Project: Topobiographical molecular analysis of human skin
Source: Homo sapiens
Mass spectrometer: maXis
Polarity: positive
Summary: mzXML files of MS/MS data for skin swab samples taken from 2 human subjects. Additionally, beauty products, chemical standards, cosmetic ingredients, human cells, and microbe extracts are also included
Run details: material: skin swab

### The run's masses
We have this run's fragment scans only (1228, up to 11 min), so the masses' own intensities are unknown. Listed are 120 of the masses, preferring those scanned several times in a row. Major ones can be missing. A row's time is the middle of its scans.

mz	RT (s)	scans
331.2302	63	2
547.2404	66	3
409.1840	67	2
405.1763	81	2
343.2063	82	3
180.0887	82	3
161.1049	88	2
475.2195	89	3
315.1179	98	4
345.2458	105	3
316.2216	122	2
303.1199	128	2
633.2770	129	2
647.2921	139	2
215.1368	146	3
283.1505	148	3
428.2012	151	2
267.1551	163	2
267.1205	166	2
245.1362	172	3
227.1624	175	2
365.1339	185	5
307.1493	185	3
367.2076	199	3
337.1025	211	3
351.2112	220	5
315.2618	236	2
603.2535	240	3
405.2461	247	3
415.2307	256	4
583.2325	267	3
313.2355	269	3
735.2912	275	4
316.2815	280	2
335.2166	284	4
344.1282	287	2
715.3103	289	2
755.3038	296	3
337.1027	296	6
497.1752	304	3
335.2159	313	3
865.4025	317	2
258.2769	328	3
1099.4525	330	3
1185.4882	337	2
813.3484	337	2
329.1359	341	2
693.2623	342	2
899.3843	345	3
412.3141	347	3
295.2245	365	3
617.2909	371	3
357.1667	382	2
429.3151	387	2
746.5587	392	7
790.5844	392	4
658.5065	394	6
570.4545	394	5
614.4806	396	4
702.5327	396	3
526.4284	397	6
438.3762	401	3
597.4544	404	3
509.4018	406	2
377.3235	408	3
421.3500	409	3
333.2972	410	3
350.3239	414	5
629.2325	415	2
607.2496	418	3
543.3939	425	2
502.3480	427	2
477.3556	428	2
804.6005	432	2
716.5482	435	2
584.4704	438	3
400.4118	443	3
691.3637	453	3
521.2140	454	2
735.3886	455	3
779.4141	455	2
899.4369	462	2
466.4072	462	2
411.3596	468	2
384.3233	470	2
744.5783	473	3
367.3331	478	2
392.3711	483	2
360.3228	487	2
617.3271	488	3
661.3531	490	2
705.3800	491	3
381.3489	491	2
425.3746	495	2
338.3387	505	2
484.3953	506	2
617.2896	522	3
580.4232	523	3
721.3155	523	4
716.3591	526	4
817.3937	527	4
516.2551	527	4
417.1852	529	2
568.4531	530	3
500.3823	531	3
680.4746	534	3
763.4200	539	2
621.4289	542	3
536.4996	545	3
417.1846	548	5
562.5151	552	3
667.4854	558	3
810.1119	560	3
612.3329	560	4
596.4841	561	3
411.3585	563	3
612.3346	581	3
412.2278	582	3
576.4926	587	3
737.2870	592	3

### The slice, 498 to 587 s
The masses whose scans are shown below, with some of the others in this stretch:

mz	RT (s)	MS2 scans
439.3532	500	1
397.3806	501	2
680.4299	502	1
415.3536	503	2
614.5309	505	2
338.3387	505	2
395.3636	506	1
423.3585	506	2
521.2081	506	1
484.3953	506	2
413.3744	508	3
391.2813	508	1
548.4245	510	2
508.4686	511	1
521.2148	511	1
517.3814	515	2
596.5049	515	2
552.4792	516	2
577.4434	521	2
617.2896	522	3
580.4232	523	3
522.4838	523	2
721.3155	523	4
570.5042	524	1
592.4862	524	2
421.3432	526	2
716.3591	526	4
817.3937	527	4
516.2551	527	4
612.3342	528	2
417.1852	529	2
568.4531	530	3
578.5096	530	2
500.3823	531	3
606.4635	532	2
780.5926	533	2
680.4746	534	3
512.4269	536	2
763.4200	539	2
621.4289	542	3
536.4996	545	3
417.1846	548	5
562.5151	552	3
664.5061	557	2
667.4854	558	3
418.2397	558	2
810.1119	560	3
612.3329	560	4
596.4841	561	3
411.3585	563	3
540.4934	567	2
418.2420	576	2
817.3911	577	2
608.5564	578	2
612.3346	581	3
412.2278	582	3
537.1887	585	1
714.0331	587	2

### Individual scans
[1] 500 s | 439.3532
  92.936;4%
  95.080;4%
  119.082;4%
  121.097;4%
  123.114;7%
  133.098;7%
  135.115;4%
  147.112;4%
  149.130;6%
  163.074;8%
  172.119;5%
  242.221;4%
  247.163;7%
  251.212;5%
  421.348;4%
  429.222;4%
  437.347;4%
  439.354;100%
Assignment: Best ion formula, uncertain: C30H47O2+. This scan alone may not settle the call.

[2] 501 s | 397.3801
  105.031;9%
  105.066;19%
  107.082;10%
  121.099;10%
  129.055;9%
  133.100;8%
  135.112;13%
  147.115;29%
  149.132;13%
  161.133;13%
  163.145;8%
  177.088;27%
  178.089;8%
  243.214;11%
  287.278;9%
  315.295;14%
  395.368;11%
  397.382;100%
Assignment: Best ion formula, uncertain: C29H49+. This scan alone may not settle the call.

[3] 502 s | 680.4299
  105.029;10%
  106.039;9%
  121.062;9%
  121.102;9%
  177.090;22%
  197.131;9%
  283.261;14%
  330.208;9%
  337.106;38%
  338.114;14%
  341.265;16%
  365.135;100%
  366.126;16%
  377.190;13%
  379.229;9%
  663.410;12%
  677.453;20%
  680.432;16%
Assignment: Best ion formula, uncertain: C37H62NO10+. This scan alone may not settle the call.
Fragment ions: m/z 121.102 C9H13+; m/z 177.090 C11H13O2+; m/z 197.131 C15H17+; m/z 283.261 C18H35O2+; m/z 330.208 C20H28NO3+; m/z 337.106 C20H17O5+; m/z 338.114 C23H16NO2+; m/z 341.265 C20H37O4+; m/z 365.135 C22H21O5+; m/z 377.190 C21H29O6+; m/z 379.229 C18H35O8+; m/z 663.410 C37H59O10+ (NH3 lost); m/z 680.432 precursor

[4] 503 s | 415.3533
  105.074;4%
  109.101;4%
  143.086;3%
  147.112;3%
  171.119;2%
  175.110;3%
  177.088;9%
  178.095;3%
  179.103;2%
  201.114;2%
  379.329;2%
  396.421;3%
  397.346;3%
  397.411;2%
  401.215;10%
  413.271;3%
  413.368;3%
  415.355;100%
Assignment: Best ion formula, uncertain: C28H47O2+. This scan alone may not settle the call.

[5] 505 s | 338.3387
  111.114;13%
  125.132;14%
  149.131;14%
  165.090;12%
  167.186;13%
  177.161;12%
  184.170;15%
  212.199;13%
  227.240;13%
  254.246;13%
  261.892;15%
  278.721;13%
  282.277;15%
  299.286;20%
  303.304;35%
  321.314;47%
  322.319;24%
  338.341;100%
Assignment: Tentatively the lipid FA 22:1 amide (C22H43NO, [M+H]+).

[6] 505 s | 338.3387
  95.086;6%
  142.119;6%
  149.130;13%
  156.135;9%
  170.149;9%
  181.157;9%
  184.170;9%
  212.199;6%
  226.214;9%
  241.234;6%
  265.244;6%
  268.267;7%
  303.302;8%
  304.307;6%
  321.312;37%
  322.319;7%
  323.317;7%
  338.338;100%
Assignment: Tentatively the lipid FA 22:1 amide (C22H43NO, [M+H]+).
Fragment ions: m/z 95.086 C7H11+; m/z 149.130 C11H17+; m/z 181.157 C12H21O+; m/z 184.170 C11H22NO+; m/z 212.199 C13H26NO+; m/z 226.214 C14H28NO+; m/z 303.302 C22H39+ (H2O + NH3 lost); m/z 321.312 C22H41O+ (NH3 lost); m/z 338.338 precursor

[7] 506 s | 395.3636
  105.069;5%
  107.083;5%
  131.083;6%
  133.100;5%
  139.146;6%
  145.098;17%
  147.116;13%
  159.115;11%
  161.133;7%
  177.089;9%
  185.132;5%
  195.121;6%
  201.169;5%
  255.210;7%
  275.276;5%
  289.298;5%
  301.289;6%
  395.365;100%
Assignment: Best ion formula, uncertain: C29H47+. This scan alone may not settle the call.

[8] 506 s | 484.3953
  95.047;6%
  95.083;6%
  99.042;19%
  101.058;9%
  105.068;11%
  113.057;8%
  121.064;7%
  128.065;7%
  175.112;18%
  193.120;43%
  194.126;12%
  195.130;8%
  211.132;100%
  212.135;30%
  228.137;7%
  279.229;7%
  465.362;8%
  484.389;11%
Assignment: Best ion formula, uncertain: C28H54NO5+.
Fragment ions: m/z 95.047 C6H7O+; m/z 99.042 C5H7O2+; m/z 101.058 C5H9O2+; m/z 105.068 C8H9+; m/z 121.064 C8H9O+; m/z 175.112 C12H15O+; m/z 193.120 C12H17O2+; m/z 211.132 C12H19O3+; m/z 228.137 C15H18NO+; m/z 279.229 C18H31O2+

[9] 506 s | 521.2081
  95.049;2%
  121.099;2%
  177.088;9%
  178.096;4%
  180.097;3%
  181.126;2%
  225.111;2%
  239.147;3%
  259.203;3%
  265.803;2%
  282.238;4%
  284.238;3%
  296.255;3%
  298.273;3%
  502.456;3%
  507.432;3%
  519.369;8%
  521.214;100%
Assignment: Best ion formula, uncertain: C28H34NaO8+. This ion alone may not settle the call.

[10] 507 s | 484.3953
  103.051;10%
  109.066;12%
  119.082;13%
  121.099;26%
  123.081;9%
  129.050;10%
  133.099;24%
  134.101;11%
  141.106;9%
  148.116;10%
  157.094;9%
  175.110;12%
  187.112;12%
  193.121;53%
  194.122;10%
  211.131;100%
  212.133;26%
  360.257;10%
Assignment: Likely formula C28H50O5 ([M+NH4]+, ion C28H54NO5+). This scan alone may not settle the call.
Fragment ions: m/z 109.066 C7H9O+; m/z 121.099 C9H13+; m/z 123.081 C8H11O+; m/z 133.099 C10H13+; m/z 175.110 C12H15O+; m/z 187.112 C13H15O+; m/z 193.121 C12H17O2+; m/z 211.131 C12H19O3+

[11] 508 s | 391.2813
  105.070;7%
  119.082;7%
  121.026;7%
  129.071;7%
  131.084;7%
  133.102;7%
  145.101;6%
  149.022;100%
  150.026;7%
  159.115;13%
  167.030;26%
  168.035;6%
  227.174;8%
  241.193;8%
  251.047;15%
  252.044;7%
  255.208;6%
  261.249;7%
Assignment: Likely formula C24H38O4 ([M+H]+, ion C24H39O4+). Likely class: Benzene and substituted derivatives.
Fragment ions: m/z 105.070 C8H9+; m/z 121.026 C7H5O2+; m/z 131.084 C10H11+; m/z 145.101 C11H13+; m/z 149.022 C8H5O3+; m/z 159.115 C12H15+; m/z 241.193 C18H25+; m/z 255.208 C19H27+

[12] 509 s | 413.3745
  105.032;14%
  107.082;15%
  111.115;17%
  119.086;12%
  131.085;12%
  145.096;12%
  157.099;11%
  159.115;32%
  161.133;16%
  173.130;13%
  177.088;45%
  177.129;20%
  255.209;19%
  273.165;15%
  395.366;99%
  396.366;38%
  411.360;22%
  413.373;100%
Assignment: Best ion formula, uncertain: C29H49O+.
Fragment ions: m/z 105.032 C7H5O+; m/z 111.115 C8H15+; m/z 119.086 C9H11+; m/z 131.085 C10H11+; m/z 157.099 C12H13+; m/z 159.115 C12H15+; m/z 161.133 C12H17+; m/z 173.130 C13H17+; m/z 255.209 C19H27+; m/z 395.366 C29H47+ (H2O lost); m/z 413.373 precursor

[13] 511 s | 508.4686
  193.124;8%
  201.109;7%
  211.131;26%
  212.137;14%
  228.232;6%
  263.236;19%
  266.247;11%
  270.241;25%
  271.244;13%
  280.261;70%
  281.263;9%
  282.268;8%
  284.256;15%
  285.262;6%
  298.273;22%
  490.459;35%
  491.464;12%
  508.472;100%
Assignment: Best ion formula, uncertain: C32H62NO3+.
Fragment ions: m/z 211.131 C12H19O3+; m/z 228.232 C14H30NO+; m/z 263.236 C18H31O+; m/z 266.247 C17H32NO+; m/z 270.241 C16H32NO2+; m/z 280.261 C18H34NO+; m/z 284.256 C17H34NO2+; m/z 298.273 C18H36NO2+; m/z 490.459 C32H60NO2+ (H2O lost); m/z 508.472 precursor

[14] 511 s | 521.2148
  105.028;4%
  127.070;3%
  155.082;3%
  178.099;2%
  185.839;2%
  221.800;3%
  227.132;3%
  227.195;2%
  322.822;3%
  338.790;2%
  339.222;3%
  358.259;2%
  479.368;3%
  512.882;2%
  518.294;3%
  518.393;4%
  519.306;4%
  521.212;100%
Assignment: Best ion formula, uncertain: C28H34NaO8+. This ion alone may not settle the call.

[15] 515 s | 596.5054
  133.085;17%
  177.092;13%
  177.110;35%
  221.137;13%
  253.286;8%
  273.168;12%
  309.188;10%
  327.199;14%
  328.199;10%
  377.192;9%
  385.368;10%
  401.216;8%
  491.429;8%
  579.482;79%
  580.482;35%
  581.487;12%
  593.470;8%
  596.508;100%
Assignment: Likely formula C32H66O8 ([M+NH4]+, ion C32H70NO8+). Likely class: Organooxygen compounds. This scan alone may not settle the call.
Fragment ions: m/z 177.092 C11H13O2+; m/z 253.286 C18H37+; m/z 273.168 C14H25O5+; m/z 309.188 C14H29O7+; m/z 327.199 C14H31O8+; m/z 491.429 C28H59O6+; m/z 579.482 C32H67O8+ (NH3 lost); m/z 596.508 precursor
Candidates for C32H66O8 [M+NH4]+, with the chance of each: CCCCCCCCCCCCCCCCCCOCCOCCOCCOCCOCCOCCOCCO: 42%; something else: 58%

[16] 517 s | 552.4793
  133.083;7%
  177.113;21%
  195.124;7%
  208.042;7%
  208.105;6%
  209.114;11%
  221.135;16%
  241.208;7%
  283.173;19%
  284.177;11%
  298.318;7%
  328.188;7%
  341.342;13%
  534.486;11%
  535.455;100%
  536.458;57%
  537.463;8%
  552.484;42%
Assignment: The ion is C30H66NO7+. Likely class: Organooxygen compounds. This scan alone may not settle the call.
Fragment ions: m/z 209.114 C12H17O3+; m/z 221.135 C10H21O5+; m/z 283.173 C12H27O7+; m/z 535.455 C30H63O7+ (NH3 lost); m/z 552.484 precursor

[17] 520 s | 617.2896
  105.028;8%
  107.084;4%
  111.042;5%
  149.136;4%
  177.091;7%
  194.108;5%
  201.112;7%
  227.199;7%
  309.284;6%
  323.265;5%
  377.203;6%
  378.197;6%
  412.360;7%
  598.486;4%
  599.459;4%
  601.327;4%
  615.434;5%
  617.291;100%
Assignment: Best ion formula, uncertain: C31H46NaO11+. This ion alone may not settle the call.

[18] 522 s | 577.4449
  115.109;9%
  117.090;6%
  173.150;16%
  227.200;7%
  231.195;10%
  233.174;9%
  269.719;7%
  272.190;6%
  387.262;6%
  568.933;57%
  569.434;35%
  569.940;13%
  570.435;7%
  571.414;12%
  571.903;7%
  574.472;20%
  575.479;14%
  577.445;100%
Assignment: Best ion formula, uncertain: C35H61O6+. This ion alone may not settle the call. Much of the strong signal is not assigned to this ion.

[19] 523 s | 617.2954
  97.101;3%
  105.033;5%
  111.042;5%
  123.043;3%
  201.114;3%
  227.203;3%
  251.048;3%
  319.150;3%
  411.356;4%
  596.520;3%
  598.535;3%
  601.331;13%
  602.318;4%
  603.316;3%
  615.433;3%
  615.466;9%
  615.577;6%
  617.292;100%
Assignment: Best ion formula, uncertain: C31H46NaO11+. This ion alone may not settle the call.

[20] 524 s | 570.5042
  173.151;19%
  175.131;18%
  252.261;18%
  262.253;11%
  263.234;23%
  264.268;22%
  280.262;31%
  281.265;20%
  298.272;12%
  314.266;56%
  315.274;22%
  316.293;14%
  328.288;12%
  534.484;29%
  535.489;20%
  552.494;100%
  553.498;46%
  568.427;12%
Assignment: Best ion formula, uncertain: C34H68NO5+.
Fragment ions: m/z 173.151 C10H21O2+; m/z 175.131 C9H19O3+; m/z 262.253 C18H32N+; m/z 263.234 C18H31O+; m/z 264.268 C18H34N+; m/z 280.262 C18H34NO+; m/z 298.272 C18H36NO2+; m/z 314.266 C18H36NO3+; m/z 534.484 C34H64NO3+ (2 H2O lost); m/z 552.494 C34H66NO4+ (H2O lost)

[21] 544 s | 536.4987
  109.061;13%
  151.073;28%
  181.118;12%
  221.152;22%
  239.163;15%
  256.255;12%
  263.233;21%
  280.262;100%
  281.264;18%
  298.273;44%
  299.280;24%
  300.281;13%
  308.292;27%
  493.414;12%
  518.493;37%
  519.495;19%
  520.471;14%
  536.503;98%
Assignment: Tentatively the lipid Cer 34:2;O2 (C34H65NO3, [M+H]+).
Fragment ions: m/z 151.073 C9H11O2+; m/z 221.152 C14H21O2+; m/z 239.163 C14H23O3+; m/z 263.233 C18H31O+; m/z 280.262 C18H34NO+; m/z 298.273 C18H36NO2+; m/z 308.292 C20H38NO+; m/z 518.493 C34H64NO2+ (H2O lost); m/z 520.471 C33H62NO3+ (CH4 lost); m/z 536.503 precursor

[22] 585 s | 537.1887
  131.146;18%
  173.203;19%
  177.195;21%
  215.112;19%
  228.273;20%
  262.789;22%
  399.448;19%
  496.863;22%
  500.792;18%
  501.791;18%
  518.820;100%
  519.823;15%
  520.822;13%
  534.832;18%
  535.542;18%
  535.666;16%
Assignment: Best ion formula, uncertain: C28H34KO8+. This ion alone may not settle the call.

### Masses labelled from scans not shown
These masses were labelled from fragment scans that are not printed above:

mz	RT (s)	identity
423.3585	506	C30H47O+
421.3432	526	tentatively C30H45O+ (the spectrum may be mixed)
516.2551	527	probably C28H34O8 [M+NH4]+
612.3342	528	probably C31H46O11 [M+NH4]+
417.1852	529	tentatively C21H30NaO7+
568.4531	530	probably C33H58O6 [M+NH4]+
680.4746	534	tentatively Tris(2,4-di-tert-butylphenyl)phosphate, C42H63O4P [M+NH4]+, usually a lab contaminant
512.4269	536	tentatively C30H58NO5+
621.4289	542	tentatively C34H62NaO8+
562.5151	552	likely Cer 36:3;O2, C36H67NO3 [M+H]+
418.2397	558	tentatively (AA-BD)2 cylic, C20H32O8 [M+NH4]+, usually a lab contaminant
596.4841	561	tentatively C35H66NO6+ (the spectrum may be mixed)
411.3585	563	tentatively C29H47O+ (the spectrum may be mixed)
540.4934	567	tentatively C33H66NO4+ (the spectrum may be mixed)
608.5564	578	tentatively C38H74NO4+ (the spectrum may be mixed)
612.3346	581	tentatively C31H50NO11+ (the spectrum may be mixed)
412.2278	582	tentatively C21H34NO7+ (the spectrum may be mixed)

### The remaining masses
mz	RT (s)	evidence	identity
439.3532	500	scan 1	tentatively C30H47O2+
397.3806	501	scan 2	tentatively C29H49+
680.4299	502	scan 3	tentatively C37H62NO10+
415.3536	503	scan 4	tentatively C28H47O2+
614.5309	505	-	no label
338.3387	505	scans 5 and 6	tentatively FA 22:1 amide, C22H43NO [M+H]+, usually a lab contaminant
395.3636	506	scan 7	tentatively C29H47+
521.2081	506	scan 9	tentatively C28H34NaO8+
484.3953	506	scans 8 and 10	probably C28H50O5 [M+NH4]+
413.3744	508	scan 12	tentatively C29H49O+
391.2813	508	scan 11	probably C24H38O4 [M+H]+
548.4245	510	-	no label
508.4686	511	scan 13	tentatively C32H62NO3+
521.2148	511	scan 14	tentatively C28H34NaO8+
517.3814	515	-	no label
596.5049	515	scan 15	probably C32H66O8 [M+NH4]+, in a PEG-type series, so probably a contaminant
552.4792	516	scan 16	probably C30H66NO7+, in a PEG-type series, so probably a contaminant
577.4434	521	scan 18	tentatively C35H61O6+ (the spectrum may be mixed)
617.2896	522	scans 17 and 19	tentatively C31H46NaO11+
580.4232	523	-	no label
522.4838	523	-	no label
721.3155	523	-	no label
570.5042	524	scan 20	tentatively C34H68NO5+
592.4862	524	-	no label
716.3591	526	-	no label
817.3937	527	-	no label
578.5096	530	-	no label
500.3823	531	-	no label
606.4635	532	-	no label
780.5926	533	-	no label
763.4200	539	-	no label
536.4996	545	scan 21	tentatively Cer 34:2;O2, C34H65NO3 [M+H]+
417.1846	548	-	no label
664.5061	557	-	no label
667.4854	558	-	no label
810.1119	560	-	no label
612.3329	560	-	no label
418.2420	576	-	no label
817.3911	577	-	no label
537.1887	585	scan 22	tentatively C28H34KO8+
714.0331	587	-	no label